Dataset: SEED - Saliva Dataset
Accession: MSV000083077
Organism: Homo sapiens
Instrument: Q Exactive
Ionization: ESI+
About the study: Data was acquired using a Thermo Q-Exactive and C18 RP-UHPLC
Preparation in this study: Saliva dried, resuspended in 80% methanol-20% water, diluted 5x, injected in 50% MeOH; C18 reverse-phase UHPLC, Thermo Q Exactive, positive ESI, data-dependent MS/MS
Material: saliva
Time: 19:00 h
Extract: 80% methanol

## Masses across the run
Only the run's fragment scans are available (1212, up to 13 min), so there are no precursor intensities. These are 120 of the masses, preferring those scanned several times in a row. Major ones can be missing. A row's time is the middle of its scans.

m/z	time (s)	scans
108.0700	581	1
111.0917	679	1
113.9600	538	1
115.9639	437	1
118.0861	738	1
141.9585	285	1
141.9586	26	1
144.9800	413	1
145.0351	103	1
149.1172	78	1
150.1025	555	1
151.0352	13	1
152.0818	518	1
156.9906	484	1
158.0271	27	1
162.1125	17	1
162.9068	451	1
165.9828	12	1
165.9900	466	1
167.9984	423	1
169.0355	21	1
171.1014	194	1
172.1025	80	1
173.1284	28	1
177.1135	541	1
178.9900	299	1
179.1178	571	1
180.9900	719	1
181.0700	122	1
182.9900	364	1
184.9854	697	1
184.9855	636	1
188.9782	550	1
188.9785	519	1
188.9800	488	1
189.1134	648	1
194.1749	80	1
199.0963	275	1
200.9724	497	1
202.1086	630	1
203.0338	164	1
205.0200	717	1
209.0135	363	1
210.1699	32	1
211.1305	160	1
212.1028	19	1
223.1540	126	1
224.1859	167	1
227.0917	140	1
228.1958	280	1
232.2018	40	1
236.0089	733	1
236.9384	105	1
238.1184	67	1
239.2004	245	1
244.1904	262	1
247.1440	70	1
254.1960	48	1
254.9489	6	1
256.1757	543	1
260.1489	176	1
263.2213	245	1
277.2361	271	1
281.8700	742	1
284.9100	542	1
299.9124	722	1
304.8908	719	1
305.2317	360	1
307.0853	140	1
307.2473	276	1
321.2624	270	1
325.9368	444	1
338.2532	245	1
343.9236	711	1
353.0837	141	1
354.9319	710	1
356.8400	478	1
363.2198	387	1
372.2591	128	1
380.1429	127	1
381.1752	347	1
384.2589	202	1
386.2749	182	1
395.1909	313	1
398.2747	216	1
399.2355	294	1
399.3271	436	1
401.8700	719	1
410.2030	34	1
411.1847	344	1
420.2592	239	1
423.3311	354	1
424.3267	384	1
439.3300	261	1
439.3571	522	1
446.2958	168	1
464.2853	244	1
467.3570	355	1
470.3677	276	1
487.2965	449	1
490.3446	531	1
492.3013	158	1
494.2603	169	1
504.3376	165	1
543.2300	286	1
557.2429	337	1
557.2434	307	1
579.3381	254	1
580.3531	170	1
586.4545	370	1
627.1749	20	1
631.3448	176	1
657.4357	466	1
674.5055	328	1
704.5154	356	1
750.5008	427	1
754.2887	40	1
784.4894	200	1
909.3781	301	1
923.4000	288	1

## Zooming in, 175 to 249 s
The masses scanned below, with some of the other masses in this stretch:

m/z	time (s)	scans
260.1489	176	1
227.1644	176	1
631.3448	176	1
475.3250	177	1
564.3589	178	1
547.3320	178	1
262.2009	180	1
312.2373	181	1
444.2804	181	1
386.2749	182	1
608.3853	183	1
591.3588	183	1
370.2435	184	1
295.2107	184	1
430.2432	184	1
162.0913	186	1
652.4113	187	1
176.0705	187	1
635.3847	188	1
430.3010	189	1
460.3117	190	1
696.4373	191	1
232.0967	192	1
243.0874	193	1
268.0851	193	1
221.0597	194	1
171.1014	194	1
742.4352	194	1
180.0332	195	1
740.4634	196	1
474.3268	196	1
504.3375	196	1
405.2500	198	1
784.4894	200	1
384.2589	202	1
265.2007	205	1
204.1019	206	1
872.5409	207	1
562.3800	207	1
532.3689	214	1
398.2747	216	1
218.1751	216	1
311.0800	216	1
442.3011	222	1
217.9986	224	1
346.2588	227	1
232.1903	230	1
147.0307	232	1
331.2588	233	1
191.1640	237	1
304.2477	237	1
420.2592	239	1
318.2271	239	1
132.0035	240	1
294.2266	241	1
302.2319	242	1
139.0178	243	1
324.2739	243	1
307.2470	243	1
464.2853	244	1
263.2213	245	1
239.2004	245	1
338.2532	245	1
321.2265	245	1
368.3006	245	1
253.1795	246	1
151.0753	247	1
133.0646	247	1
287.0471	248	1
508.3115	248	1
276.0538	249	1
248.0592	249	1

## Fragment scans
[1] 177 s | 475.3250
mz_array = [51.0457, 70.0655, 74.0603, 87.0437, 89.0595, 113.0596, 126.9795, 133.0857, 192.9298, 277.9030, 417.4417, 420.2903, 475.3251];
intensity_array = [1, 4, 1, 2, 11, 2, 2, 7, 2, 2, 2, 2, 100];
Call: [M+Na]+ of C24H44N4O4; a weak lead is O=C1CCCCCNC(=O)CCCCCNC(=O)CCCCCNC(=O)CCCCCN1 or something close to it. This ion alone may not settle the call.
Fragment ions: 475.3251: C24H44N4NaO4+ precursor; 113.0596: C6H9O2+; 87.0437: C4H7O2+; 74.0603: C3H8NO+; 70.0655: C4H8N+

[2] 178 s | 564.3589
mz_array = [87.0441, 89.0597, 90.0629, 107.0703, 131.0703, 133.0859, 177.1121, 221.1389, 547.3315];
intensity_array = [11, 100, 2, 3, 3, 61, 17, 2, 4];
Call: [M+NH4]+ of dodecaethylene glycol (C24H50O13); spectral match. OCCOCCOCCOCCOCCOCCOCCOCCOCCOCCOCCOCCO.
Fragment ions: 547.3315: C24H51O13+ (loss of NH3); 221.1389: C10H21O5+ (piece *CCOCCOCCOCCOCCO); 177.1121: C8H17O4+ (piece *CCOCCOCCOCCO); 133.0859: C6H13O3+ (piece *CCOCCOCCO); 131.0703: C6H11O3+; 89.0597: C4H9O2+ (piece *CCOCCO); 87.0441: C4H7O2+

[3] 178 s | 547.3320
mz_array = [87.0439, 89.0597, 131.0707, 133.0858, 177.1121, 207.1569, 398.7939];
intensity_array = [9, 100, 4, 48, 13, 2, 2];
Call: Appears at about the same time as scan 2, and together they fit one molecule, C24H50O13, as [M+NH4]+ there and [M+H]+ here. Likely dodecaethylene glycol, OCCOCCOCCOCCOCCOCCOCCOCCOCCOCCOCCOCCO (C24H50O13, [M+H]+).
Possible structures for C24H50O13 [M+H]+ (probability): dodecaethylene glycol, OCCOCCOCCOCCOCCOCCOCCOCCOCCOCCOCCOCCO 0.84; something else 0.16
Fragment ions: 177.1121: C8H17O4+ (piece *CCOCCOCCOCCO); 133.0858: C6H13O3+ (piece *CCOCCOCCO); 89.0597: C4H9O2+ (piece *CCOCCO); 87.0439: C4H7O2+

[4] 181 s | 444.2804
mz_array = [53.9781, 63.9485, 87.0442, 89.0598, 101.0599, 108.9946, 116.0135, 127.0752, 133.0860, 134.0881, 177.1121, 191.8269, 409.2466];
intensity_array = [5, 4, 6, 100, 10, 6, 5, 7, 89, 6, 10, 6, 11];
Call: Likely formula C19H38O10 ([M+NH4]+, ion C19H42NO10+).
Fragment ions: 177.1121: C8H17O4+; 133.0860: C6H13O3+; 127.0752: C7H11O2+; 101.0599: C5H9O2+; 89.0598: C4H9O2+; 87.0442: C4H7O2+

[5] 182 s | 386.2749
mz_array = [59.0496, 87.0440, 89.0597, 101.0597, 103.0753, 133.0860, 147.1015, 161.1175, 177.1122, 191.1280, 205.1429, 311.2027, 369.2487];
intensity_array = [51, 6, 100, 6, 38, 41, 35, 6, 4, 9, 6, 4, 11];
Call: Likely formula C17H36O8 ([M+NH4]+, ion C17H40NO8+). Likely class: Organooxygen compounds.
Fragment ions: 369.2487: C17H37O8+ (loss of NH3); 205.1429: C10H21O4+; 191.1280: C9H19O4+; 177.1122: C8H17O4+; 161.1175: C8H17O3+; 147.1015: C7H15O3+; 133.0860: C6H13O3+; 103.0753: C5H11O2+; 101.0597: C5H9O2+; 89.0597: C4H9O2+; 87.0440: C4H7O2+; 59.0496: C3H7O+

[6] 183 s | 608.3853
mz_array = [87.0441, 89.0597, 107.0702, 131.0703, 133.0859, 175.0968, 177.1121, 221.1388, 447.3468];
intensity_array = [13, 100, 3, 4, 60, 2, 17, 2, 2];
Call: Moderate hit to HO-PEG13-OH, OCCOCCOCCOCCOCCOCCOCCOCCOCCOCCOCCOCCOCCO; C26H54O14 as [M+NH4]+. The formula is firmer than the structure.
Fragment ions: 221.1388: C10H21O5+; 177.1121: C8H17O4+; 133.0859: C6H13O3+; 89.0597: C4H9O2+; 87.0441: C4H7O2+

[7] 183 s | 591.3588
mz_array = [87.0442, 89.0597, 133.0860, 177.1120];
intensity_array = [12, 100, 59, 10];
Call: Appears at about the same time as scan 6, and together they fit one molecule, C26H54O14, as [M+NH4]+ there and [M+H]+ here. Putatively HO-PEG13-OH (C26H54O14, [M+H]+): OCCOCCOCCOCCOCCOCCOCCOCCOCCOCCOCCOCCOCCO.
Fragment ions: 177.1120: C8H17O4+ (piece *CCOCCOCCOCCO); 133.0860: C6H13O3+ (piece *CCOCCOCCO); 89.0597: C4H9O2+ (piece *CCOCCO); 87.0442: C4H7O2+

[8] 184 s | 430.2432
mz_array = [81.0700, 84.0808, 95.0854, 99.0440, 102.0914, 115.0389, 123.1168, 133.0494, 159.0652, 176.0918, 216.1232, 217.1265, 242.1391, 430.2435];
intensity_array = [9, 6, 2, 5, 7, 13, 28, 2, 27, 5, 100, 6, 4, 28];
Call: The ion is C21H36NO8+. Likely class: Carboxylic acids and derivatives.
Fragment ions: 430.2435: C21H36NO8+ precursor; 242.1391: C12H20NO4+ (loss of C9H16O4); 216.1232: C10H18NO4+; 176.0918: C7H14NO4+; 159.0652: C7H11O4+; 123.1168: C9H15+; 115.0389: C5H7O3+; 102.0914: C5H12NO+; 99.0440: C5H7O2+; 84.0808: C5H10N+; 81.0700: C6H9+

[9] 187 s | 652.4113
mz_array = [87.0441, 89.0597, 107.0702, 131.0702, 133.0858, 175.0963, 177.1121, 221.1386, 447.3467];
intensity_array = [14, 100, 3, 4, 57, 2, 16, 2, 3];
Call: C28H58O15, [M+NH4]+: HO-PEG14-OH or an isomer (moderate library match). OCCOCCOCCOCCOCCOCCOCCOCCOCCOCCOCCOCCOCCOCCO.
Fragment ions: 221.1386: C10H21O5+; 177.1121: C8H17O4+; 175.0963: C8H15O4+; 133.0858: C6H13O3+; 131.0702: C6H11O3+; 89.0597: C4H9O2+; 87.0441: C4H7O2+

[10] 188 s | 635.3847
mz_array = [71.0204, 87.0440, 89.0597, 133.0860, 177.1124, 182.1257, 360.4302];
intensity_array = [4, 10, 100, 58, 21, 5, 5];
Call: Elutes with scan 9, and the two masses fit one molecule, C28H58O15, as [M+NH4]+ there and [M+H]+ here. Likely HO-PEG14-OH, OCCOCCOCCOCCOCCOCCOCCOCCOCCOCCOCCOCCOCCOCCO (C28H58O15, [M+H]+). Likely class: Organooxygen compounds.
Possible structures for C28H58O15 [M+H]+ (probability): HO-PEG14-OH, OCCOCCOCCOCCOCCOCCOCCOCCOCCOCCOCCOCCOCCOCCO 0.82; something else 0.18
Fragment ions: 177.1124: C8H17O4+ (piece *CCOCCOCCOCCO); 133.0860: C6H13O3+ (piece *CCOCCOCCO); 89.0597: C4H9O2+ (piece *CCOCCO); 87.0440: C4H7O2+

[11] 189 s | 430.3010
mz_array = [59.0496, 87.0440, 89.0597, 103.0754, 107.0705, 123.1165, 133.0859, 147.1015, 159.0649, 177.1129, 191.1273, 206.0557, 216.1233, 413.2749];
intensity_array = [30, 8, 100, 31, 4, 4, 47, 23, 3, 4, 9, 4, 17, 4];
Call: Likely formula C19H40O9 ([M+NH4]+, ion C19H44NO9+). Likely class: Organooxygen compounds.
Fragment ions: 216.1233: C10H18NO4+; 191.1273: C9H19O4+; 147.1015: C7H15O3+; 133.0859: C6H13O3+; 123.1165: C9H15+; 103.0754: C5H11O2+; 89.0597: C4H9O2+; 87.0440: C4H7O2+; 59.0496: C3H7O+

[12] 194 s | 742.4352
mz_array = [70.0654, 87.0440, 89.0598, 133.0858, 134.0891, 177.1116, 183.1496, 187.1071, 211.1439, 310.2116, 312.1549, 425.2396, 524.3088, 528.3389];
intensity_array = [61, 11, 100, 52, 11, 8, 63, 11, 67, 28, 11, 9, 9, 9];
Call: Likely formula C34H59N7O11 ([M+H]+, ion C34H60N7O11+). Likely class: Carboxylic acids and derivatives.
Fragment ions: 524.3088: C25H42N5O7+; 425.2396: C20H33N4O6+; 312.1549: C14H22N3O5+; 310.2116: C16H28N3O3+; 211.1439: C11H19N2O2+; 187.1071: C8H15N2O3+; 183.1496: C10H19N2O+; 177.1116: C8H17O4+; 133.0858: C6H13O3+; 89.0598: C4H9O2+; 87.0440: C4H7O2+; 70.0654: C4H8N+

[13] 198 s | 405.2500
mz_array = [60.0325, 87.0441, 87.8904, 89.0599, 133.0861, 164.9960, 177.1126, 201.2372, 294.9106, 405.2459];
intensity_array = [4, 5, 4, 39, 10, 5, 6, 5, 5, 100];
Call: Small ions: 133.0861 C6H13O3+, 89.0599 C4H9O2+, 87.0441 C4H7O2+. Often a marker: 133.0861 (polyethylene glycol unit), 89.0599 (polyethylene glycol unit); isomers are possible.

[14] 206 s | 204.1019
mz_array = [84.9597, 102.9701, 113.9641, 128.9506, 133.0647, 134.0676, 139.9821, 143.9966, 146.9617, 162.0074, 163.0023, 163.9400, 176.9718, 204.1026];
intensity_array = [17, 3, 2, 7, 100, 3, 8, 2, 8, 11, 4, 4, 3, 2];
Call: Ion formula probably C12H14NO2+.
Fragment ions: 204.1026: C12H14NO2+ precursor; 133.0647: C9H9O+ (loss of C3H5NO)

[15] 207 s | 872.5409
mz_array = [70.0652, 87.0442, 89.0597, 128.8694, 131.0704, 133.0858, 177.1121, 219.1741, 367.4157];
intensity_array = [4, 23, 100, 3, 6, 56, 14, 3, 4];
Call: Likely OCCOCCOCCOCCOCCOCCOCCOCCOCCOCCOCCOCCOCCOCCOCCOCCOCCOCCOCCO (C38H78O20, [M+NH4]+).
Possible structures for C38H78O20 [M+NH4]+ (probability): OCCOCCOCCOCCOCCOCCOCCOCCOCCOCCOCCOCCOCCOCCOCCOCCOCCOCCOCCO 0.73; something else 0.27
Fragment ions: 177.1121: C8H17O4+ (piece *CCOCCOCCOCCO); 133.0858: C6H13O3+ (piece *CCOCCOCCO); 131.0704: C6H11O3+; 89.0597: C4H9O2+ (piece *CCOCCO); 87.0442: C4H7O2+

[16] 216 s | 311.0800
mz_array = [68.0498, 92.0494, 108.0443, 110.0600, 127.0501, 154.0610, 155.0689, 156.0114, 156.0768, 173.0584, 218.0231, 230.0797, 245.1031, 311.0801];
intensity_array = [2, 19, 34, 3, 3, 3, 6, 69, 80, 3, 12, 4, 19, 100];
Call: Sulfadimethoxine, C12H14N4O4S, [M+H]+, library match (level 2). SMILES COc1cc(NS(=O)(=O)c2ccc(N)cc2)nc(OC)n1 The isomer Sulfadoxine (COc1ncnc(NS(=O)(=O)c2ccc(N)cc2)c1OC) fits about as well. Compound class: Benzenoids / Benzene and substituted derivatives.
Fragment ions: 311.0801: C12H15N4O4S+ precursor; 245.1031: C12H13N4O2+ (loss of H2O2S); 218.0231: C6H8N3O4S+ (loss of C6H7N); 156.0768: C6H10N3O2+ (loss of C6H5NO2S); 156.0114: C6H6NO2S+ (loss of C6H9N3O2); 154.0610: C6H8N3O2+ (loss of C6H7NO2S); 127.0501: C5H7N2O2+ (loss of C7H8N2O2S); 110.0600: C6H8NO+; 108.0443: C6H6NO+; 92.0494: C6H6N+

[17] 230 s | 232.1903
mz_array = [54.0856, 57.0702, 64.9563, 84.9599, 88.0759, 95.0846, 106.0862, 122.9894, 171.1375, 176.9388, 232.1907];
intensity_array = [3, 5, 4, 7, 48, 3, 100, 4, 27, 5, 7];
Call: Likely N,N-bis(2-hydroxyethyl)octanamide, CCCCCCCC(=O)N(CCO)CCO (C12H25NO3, [M+H]+).
Possible structures for C12H25NO3 [M+H]+ (probability): N,N-bis(2-hydroxyethyl)octanamide, CCCCCCCC(=O)N(CCO)CCO 0.77; something else 0.23
Fragment ions: 232.1907: C12H26NO3+ precursor; 171.1375: C10H19O2+ (loss of C2H7NO); 106.0862: C4H12NO2+ (piece *N(CCO)CCO); 88.0759: C4H10NO+ (loss of C8H16O2); 57.0702: C4H9+ (piece *CCCC)

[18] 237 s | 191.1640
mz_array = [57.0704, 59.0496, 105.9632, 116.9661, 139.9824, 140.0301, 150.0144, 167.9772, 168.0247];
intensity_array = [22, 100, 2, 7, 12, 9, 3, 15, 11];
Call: Likely formula C10H22O3 ([M+H]+, ion C10H23O3+).
Possible structures for C10H22O3 [M+H]+ (probability): 1-(1-butoxypropan-2-yloxy)propan-2-ol, CCCCOCC(C)OCC(C)O 0.21; 3-(3-butoxypropoxy)propan-1-ol, CCCCOCCCOCCCO (in silico) 0.05; 2-(2-butoxypropoxy)propan-1-ol, CCCCOC(C)COC(C)CO 0.04; something else 0.70
Fragment ions: 59.0496: C3H7O+ (loss of C7H16O2); 57.0704: C4H9+ (loss of C6H14O3)

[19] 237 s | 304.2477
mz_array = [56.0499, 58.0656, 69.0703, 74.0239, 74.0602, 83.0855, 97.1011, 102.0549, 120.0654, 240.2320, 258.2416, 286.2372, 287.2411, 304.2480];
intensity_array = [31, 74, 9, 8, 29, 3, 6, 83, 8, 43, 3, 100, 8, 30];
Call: Ion formula probably C16H34NO4+.
Fragment ions: 304.2480: C16H34NO4+ precursor; 286.2372: C16H32NO3+ (loss of H2O); 240.2320: C15H30NO+ (loss of CH2O2 + H2O); 120.0654: C4H10NO3+ (loss of C12H24O); 102.0549: C4H8NO2+; 97.1011: C7H13+; 74.0602: C3H8NO+; 74.0239: C2H4NO2+; 69.0703: C5H9+; 58.0656: C3H8N+; 56.0499: C3H6N+

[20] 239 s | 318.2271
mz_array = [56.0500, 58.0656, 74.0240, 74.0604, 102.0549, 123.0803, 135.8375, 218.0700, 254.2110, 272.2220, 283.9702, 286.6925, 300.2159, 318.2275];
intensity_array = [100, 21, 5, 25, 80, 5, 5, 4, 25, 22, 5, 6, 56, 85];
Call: Likely formula C16H31NO5 ([M+H]+, ion C16H32NO5+). Likely class: Carboxylic acids and derivatives.
Fragment ions: 318.2275: C16H32NO5+ precursor; 272.2220: C15H30NO3+ (loss of CH2O2); 254.2110: C15H28NO2+ (loss of CH2O2 + H2O); 123.0803: C8H11O+; 102.0549: C4H8NO2+; 74.0604: C3H8NO+; 74.0240: C2H4NO2+; 58.0656: C3H8N+; 56.0500: C3H6N+

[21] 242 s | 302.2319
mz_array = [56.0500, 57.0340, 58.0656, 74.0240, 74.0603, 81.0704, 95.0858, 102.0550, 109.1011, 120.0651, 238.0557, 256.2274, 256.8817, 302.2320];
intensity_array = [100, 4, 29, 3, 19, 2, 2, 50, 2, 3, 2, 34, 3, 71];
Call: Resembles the [M+H]+ spectrum of aminoadipic-acid-C12:0 (CCCCCCCCCCCC(=O)NC(CCCC(=O)O)C(=O)O, m/z 344.2431); the precursor differs by -C2H2O. So [M+H]+ of C16H31NO4. The formula is firmer than the structure.
Fragment ions: 302.2320: C16H32NO4+ precursor; 120.0651: C4H10NO3+ (loss of C12H22O); 109.1011: C8H13+ (loss of C8H19NO4); 102.0550: C4H8NO2+; 95.0858: C7H11+; 81.0704: C6H9+; 74.0603: C3H8NO+; 57.0340: C3H5O+; 56.0500: C3H6N+

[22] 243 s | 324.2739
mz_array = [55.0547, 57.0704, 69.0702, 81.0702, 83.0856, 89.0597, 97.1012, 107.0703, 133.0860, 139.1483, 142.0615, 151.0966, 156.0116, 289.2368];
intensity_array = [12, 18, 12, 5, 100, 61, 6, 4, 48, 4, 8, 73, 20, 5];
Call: Likely formula C16H34O5 ([M+NH4]+, ion C16H38NO5+).
Possible structures for C16H34O5 [M+NH4]+ (probability): 10-[2-[2-(2-hydroxyethoxy)ethoxy]ethoxy]decan-1-ol, OCCCCCCCCCCOCCOCCOCCO (in silico) 0.15; 1-[2-[2-(2-hydroxyethoxy)ethoxy]ethoxy]decan-2-ol, CCCCCCCCC(O)COCCOCCOCCO 0.05; something else 0.80
Fragment ions: 289.2368: C16H33O4+ (loss of H2O + NH3); 151.0966: C6H15O4+ (loss of C10H23NO); 133.0860: C6H13O3+; 97.1012: C7H13+; 89.0597: C4H9O2+; 83.0856: C6H11+; 81.0702: C6H9+; 69.0702: C5H9+; 57.0704: C4H9+; 55.0547: C4H7+

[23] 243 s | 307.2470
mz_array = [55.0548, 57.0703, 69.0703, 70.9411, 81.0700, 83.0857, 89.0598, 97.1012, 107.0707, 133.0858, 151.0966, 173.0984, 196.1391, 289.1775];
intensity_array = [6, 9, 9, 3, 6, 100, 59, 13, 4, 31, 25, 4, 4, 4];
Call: Appears at about the same time as scan 22, and together they fit one molecule, C16H34O5, as [M+NH4]+ there and [M+H]+ here. So this ion is probably C16H35O5+.
Possible structures for C16H34O5 [M+H]+ (probability): 10-[2-[2-(2-hydroxyethoxy)ethoxy]ethoxy]decan-1-ol, OCCCCCCCCCCOCCOCCOCCO (in silico) 0.13; something else 0.87
Fragment ions: 151.0966: C6H15O4+ (loss of C10H20O); 133.0858: C6H13O3+ (loss of C10H22O2); 107.0707: C4H11O3+; 97.1012: C7H13+; 89.0598: C4H9O2+; 83.0857: C6H11+; 81.0700: C6H9+; 69.0703: C5H9+; 57.0703: C4H9+; 55.0548: C4H7+

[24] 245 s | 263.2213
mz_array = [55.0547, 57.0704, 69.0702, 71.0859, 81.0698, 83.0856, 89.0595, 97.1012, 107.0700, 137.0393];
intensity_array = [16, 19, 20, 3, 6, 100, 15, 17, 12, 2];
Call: Likely formula C14H30O4 ([M+H]+, ion C14H31O4+).
Possible structures for C14H30O4 [M+H]+ (probability): 1-[2-(2-hydroxyethoxy)ethoxy]decan-2-ol, CCCCCCCCC(O)COCCOCCO 0.08; OCCCCCCCCCCOCCOCCO (in silico) 0.07; something else 0.85
Fragment ions: 107.0700: C4H11O3+ (loss of C10H20O); 97.1012: C7H13+; 83.0856: C6H11+; 81.0698: C6H9+; 69.0702: C5H9+; 57.0704: C4H9+; 55.0547: C4H7+

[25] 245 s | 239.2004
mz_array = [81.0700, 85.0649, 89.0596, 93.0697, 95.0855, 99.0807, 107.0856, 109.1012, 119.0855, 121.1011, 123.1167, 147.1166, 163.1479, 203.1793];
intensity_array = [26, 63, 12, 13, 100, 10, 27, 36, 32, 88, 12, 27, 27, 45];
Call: Likely formula C15H26O2 ([M+H]+, ion C15H27O2+). Likely class: Prenol lipids.
Fragment ions: 203.1793: C15H23+ (loss of 2 H2O); 163.1479: C12H19+ (loss of C3H8O2); 123.1167: C9H15+ (loss of C6H12O2); 121.1011: C9H13+ (loss of C6H14O2); 119.0855: C9H11+; 109.1012: C8H13+ (loss of C7H14O2); 107.0856: C8H11+ (loss of C7H16O2); 99.0807: C6H11O+ (loss of C9H16O); 95.0855: C7H11+ (loss of C8H16O2); 93.0697: C7H9+ (loss of C8H18O2); 85.0649: C5H9O+ (loss of C10H18O); 81.0700: C6H9+ (loss of C9H18O2)

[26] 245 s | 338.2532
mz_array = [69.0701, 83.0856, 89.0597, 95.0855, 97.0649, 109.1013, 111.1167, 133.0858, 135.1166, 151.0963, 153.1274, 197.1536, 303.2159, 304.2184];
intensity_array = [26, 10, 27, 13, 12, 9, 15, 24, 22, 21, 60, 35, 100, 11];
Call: Likely formula C16H32O6 ([M+NH4]+, ion C16H36NO6+).
Fragment ions: 303.2159: C16H31O5+ (loss of H2O + NH3); 153.1274: C10H17O+; 151.0963: C6H15O4+ (loss of C10H21NO2); 135.1166: C10H15+; 133.0858: C6H13O3+; 111.1167: C8H15+; 109.1013: C8H13+; 97.0649: C6H9O+; 95.0855: C7H11+; 89.0597: C4H9O2+; 83.0856: C6H11+; 69.0701: C5H9+

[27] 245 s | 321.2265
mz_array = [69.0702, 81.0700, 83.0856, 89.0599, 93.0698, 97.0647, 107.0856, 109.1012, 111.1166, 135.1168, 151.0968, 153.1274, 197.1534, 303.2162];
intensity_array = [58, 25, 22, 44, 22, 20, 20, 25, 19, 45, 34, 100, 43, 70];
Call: Elutes with scan 26, and together they fit one molecule, C16H32O6, as [M+NH4]+ there and [M+H]+ here. So this ion is probably C16H33O6+.
Fragment ions: 303.2162: C16H31O5+ (loss of H2O); 153.1274: C10H17O+; 151.0968: C6H15O4+ (loss of C10H18O2); 135.1168: C10H15+; 111.1166: C8H15+; 109.1012: C8H13+; 107.0856: C8H11+; 97.0647: C6H9O+; 93.0698: C7H9+; 89.0599: C4H9O2+; 83.0856: C6H11+; 81.0700: C6H9+; 69.0702: C5H9+

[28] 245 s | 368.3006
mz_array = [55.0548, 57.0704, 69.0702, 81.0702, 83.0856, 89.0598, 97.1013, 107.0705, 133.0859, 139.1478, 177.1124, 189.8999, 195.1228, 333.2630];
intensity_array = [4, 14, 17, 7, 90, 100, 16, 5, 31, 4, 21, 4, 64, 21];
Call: Likely formula C18H38O6 ([M+NH4]+, ion C18H42NO6+).
Possible structures for C18H38O6 [M+NH4]+ (probability): OCCCCCCCCCCOCCOCCOCCOCCO (in silico) 0.08; 1-[2-[2-[2-(2-hydroxyethoxy)ethoxy]ethoxy]ethoxy]decan-2-ol, CCCCCCCCC(O)COCCOCCOCCOCCO 0.03; something else 0.89
Fragment ions: 333.2630: C18H37O5+ (loss of H2O + NH3); 195.1228: C8H19O5+ (loss of C10H23NO); 177.1124: C8H17O4+; 133.0859: C6H13O3+; 107.0705: C4H11O3+; 97.1013: C7H13+; 89.0598: C4H9O2+; 83.0856: C6H11+; 81.0702: C6H9+; 69.0702: C5H9+; 57.0704: C4H9+; 55.0548: C4H7+

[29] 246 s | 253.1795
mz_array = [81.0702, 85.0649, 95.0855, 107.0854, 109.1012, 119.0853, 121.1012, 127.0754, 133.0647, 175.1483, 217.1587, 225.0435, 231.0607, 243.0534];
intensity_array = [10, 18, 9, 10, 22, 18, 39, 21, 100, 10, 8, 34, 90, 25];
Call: Ion formula probably C15H25O3+. This spectrum alone may not be enough to confirm it.
Fragment ions: 217.1587: C15H21O+ (loss of 2 H2O); 175.1483: C13H19+ (loss of C2H6O3); 133.0647: C9H9O+; 127.0754: C7H11O2+ (loss of C8H14O); 121.1012: C9H13+ (loss of C6H12O3); 119.0853: C9H11+ (loss of C6H14O3); 109.1012: C8H13+ (loss of C7H12O3); 107.0854: C8H11+ (loss of C7H14O3); 95.0855: C7H11+ (loss of C8H14O3); 85.0649: C5H9O+ (loss of C10H16O2); 81.0702: C6H9+ (loss of C9H16O3)

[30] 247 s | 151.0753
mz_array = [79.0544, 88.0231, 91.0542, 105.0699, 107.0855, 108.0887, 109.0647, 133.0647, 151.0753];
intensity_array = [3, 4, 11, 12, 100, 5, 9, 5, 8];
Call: Likely formula C9H10O2 ([M+H]+, ion C9H11O2+). Likely class: Benzene and substituted derivatives.
Possible structures for C9H10O2 [M+H]+ (probability): 3,4-Dimethylbenzoic acid, Cc1ccc(C(=O)O)cc1C 0.23; Hydrocinnamic acid, O=C(O)CCc1ccccc1 0.09; 3,5-dimethylbenzoic acid, Cc1cc(C)cc(C(=O)O)c1 0.08; 2,3-dimethylbenzoic acid, Cc1cccc(C(=O)O)c1C 0.07; 2,4-dimethylbenzoic acid, Cc1ccc(C(=O)O)c(C)c1 0.05; something else 0.48
Fragment ions: 151.0753: C9H11O2+ precursor; 133.0647: C9H9O+ (loss of H2O); 109.0647: C7H9O+ (loss of C2H2O); 107.0855: C8H11+ (loss of CO2); 105.0699: C8H9+ (loss of CH2O2); 91.0542: C7H7+ (loss of C2H4O2)

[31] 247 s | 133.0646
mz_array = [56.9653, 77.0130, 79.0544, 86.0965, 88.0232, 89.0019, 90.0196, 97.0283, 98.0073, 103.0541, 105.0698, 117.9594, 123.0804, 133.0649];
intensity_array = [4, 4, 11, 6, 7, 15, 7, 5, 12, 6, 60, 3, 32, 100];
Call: The ion is C9H9O+.
Fragment ions: 133.0649: C9H9O+ precursor; 105.0698: C8H9+ (loss of CO); 103.0541: C8H7+ (loss of CH2O); 79.0544: C6H7+ (loss of C3H2O)

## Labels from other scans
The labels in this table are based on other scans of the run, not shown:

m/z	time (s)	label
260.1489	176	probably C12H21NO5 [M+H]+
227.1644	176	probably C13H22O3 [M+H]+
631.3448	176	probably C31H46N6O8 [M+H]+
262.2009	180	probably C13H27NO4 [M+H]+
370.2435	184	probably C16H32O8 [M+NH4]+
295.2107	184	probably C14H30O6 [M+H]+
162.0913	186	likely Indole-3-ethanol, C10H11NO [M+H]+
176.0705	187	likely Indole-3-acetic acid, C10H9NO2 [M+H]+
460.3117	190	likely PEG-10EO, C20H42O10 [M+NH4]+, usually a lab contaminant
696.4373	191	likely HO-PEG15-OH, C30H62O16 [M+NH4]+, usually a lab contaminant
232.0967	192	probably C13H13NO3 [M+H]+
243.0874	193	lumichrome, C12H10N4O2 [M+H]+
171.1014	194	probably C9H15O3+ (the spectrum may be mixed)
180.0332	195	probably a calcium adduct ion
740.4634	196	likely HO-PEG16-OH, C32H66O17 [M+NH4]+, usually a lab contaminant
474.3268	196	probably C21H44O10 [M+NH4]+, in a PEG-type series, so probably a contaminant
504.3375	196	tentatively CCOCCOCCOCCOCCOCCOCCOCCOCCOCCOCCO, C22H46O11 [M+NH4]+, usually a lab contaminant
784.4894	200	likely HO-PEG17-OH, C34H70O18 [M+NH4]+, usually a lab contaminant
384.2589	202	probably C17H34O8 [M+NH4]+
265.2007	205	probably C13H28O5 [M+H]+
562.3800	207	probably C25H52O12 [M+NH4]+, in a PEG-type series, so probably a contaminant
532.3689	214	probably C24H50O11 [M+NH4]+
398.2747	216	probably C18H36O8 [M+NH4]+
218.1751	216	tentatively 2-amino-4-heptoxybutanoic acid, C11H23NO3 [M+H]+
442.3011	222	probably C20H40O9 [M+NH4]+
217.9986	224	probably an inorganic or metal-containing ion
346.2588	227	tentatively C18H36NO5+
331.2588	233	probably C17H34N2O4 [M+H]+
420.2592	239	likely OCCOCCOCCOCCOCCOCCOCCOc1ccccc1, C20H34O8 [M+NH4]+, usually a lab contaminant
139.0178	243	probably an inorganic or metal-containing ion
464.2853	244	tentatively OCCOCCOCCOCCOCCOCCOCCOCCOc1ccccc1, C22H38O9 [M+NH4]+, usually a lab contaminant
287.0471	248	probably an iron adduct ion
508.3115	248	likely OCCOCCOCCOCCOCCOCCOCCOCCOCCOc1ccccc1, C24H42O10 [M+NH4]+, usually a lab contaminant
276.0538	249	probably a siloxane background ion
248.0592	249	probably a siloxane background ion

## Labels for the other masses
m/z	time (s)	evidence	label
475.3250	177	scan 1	tentatively O=C1CCCCCNC(=O)CCCCCNC(=O)CCCCCNC(=O)CCCCCN1 or an isomer, C24H44N4O4 [M+Na]+, usually a lab contaminant
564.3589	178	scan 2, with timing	probably [M+NH4]+ of the molecule that gives 547.3320 (likely dodecaethylene glycol), usually a lab contaminant
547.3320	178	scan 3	likely dodecaethylene glycol, C24H50O13 [M+H]+, usually a lab contaminant
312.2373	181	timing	probably [M+NH4]+ of the molecule that gives 295.2107 (C14H30O6)
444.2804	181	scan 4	probably C19H38O10 [M+NH4]+
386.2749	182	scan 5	probably C17H36O8 [M+NH4]+, in a PEG-type series, so probably a contaminant
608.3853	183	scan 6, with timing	probably [M+NH4]+ of the molecule that gives 591.3588 (putatively HO-PEG13-OH), usually a lab contaminant
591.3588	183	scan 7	putatively HO-PEG13-OH, C26H54O14 [M+H]+, usually a lab contaminant
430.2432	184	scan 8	C21H36NO8+
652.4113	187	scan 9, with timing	probably [M+NH4]+ of the molecule that gives 635.3847 (likely HO-PEG14-OH), usually a lab contaminant
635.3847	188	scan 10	likely HO-PEG14-OH, C28H58O15 [M+H]+, usually a lab contaminant
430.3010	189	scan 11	probably C19H40O9 [M+NH4]+, in a PEG-type series, so probably a contaminant
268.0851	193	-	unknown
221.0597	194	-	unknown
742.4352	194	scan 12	probably C34H59N7O11 [M+H]+
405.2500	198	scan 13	unknown
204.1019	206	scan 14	tentatively C12H14NO2+
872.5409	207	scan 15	likely OCCOCCOCCOCCOCCOCCOCCOCCOCCOCCOCCOCCOCCOCCOCCOCCOCCOCCOCCO, C38H78O20 [M+NH4]+, usually a lab contaminant
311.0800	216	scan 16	putatively Sulfadimethoxine or an isomer, C12H14N4O4S [M+H]+, often an added standard
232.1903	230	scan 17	likely N,N-bis(2-hydroxyethyl)octanamide, C12H25NO3 [M+H]+, usually a lab contaminant
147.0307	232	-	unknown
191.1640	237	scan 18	probably C10H22O3 [M+H]+
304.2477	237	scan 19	tentatively C16H34NO4+
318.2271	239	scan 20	probably C16H31NO5 [M+H]+
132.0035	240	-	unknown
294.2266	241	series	probably an ethoxylated polymer, one of a series 44.026 Da apart in neutral mass
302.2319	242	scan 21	probably C16H31NO4 [M+H]+
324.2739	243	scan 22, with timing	probably [M+NH4]+ of the molecule that gives 307.2470 (C16H34O5)
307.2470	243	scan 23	probably C16H34O5 [M+H]+
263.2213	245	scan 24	probably C14H30O4 [M+H]+
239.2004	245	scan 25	probably C15H26O2 [M+H]+
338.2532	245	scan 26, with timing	probably [M+NH4]+ of the molecule that gives 321.2265 (C16H32O6)
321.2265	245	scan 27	probably C16H32O6 [M+H]+
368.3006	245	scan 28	probably C18H38O6 [M+NH4]+, in a PEG-type series, so probably a contaminant
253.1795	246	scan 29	tentatively C15H25O3+
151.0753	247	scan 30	probably C9H10O2 [M+H]+
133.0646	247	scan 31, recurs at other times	C9H9O+ (perhaps background, or a peak's tail)

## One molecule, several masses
- At 178 s, 2 masses probably come from one molecule, likely dodecaethylene glycol (C24H50O13), usually a lab contaminant: 547.3320 [M+H]+ and 564.3589 [M+NH4]+.
- At 183 s, 2 masses probably come from one molecule, putatively HO-PEG13-OH (C26H54O14), usually a lab contaminant: 591.3588 [M+H]+ and 608.3853 [M+NH4]+.
- At 184 s, 2 masses probably come from one molecule, C14H30O6: 295.2107 [M+H]+ and 312.2373 [M+NH4]+.
- At 188 s, 2 masses probably come from one molecule, likely HO-PEG14-OH (C28H58O15), usually a lab contaminant: 635.3847 [M+H]+ and 652.4113 [M+NH4]+.
- At 243 s, 2 masses probably come from one molecule, C16H34O5: 307.2470 [M+H]+ and 324.2739 [M+NH4]+.
- At 245 s, 2 masses probably come from one molecule, C16H32O6: 321.2265 [M+H]+ and 338.2532 [M+NH4]+.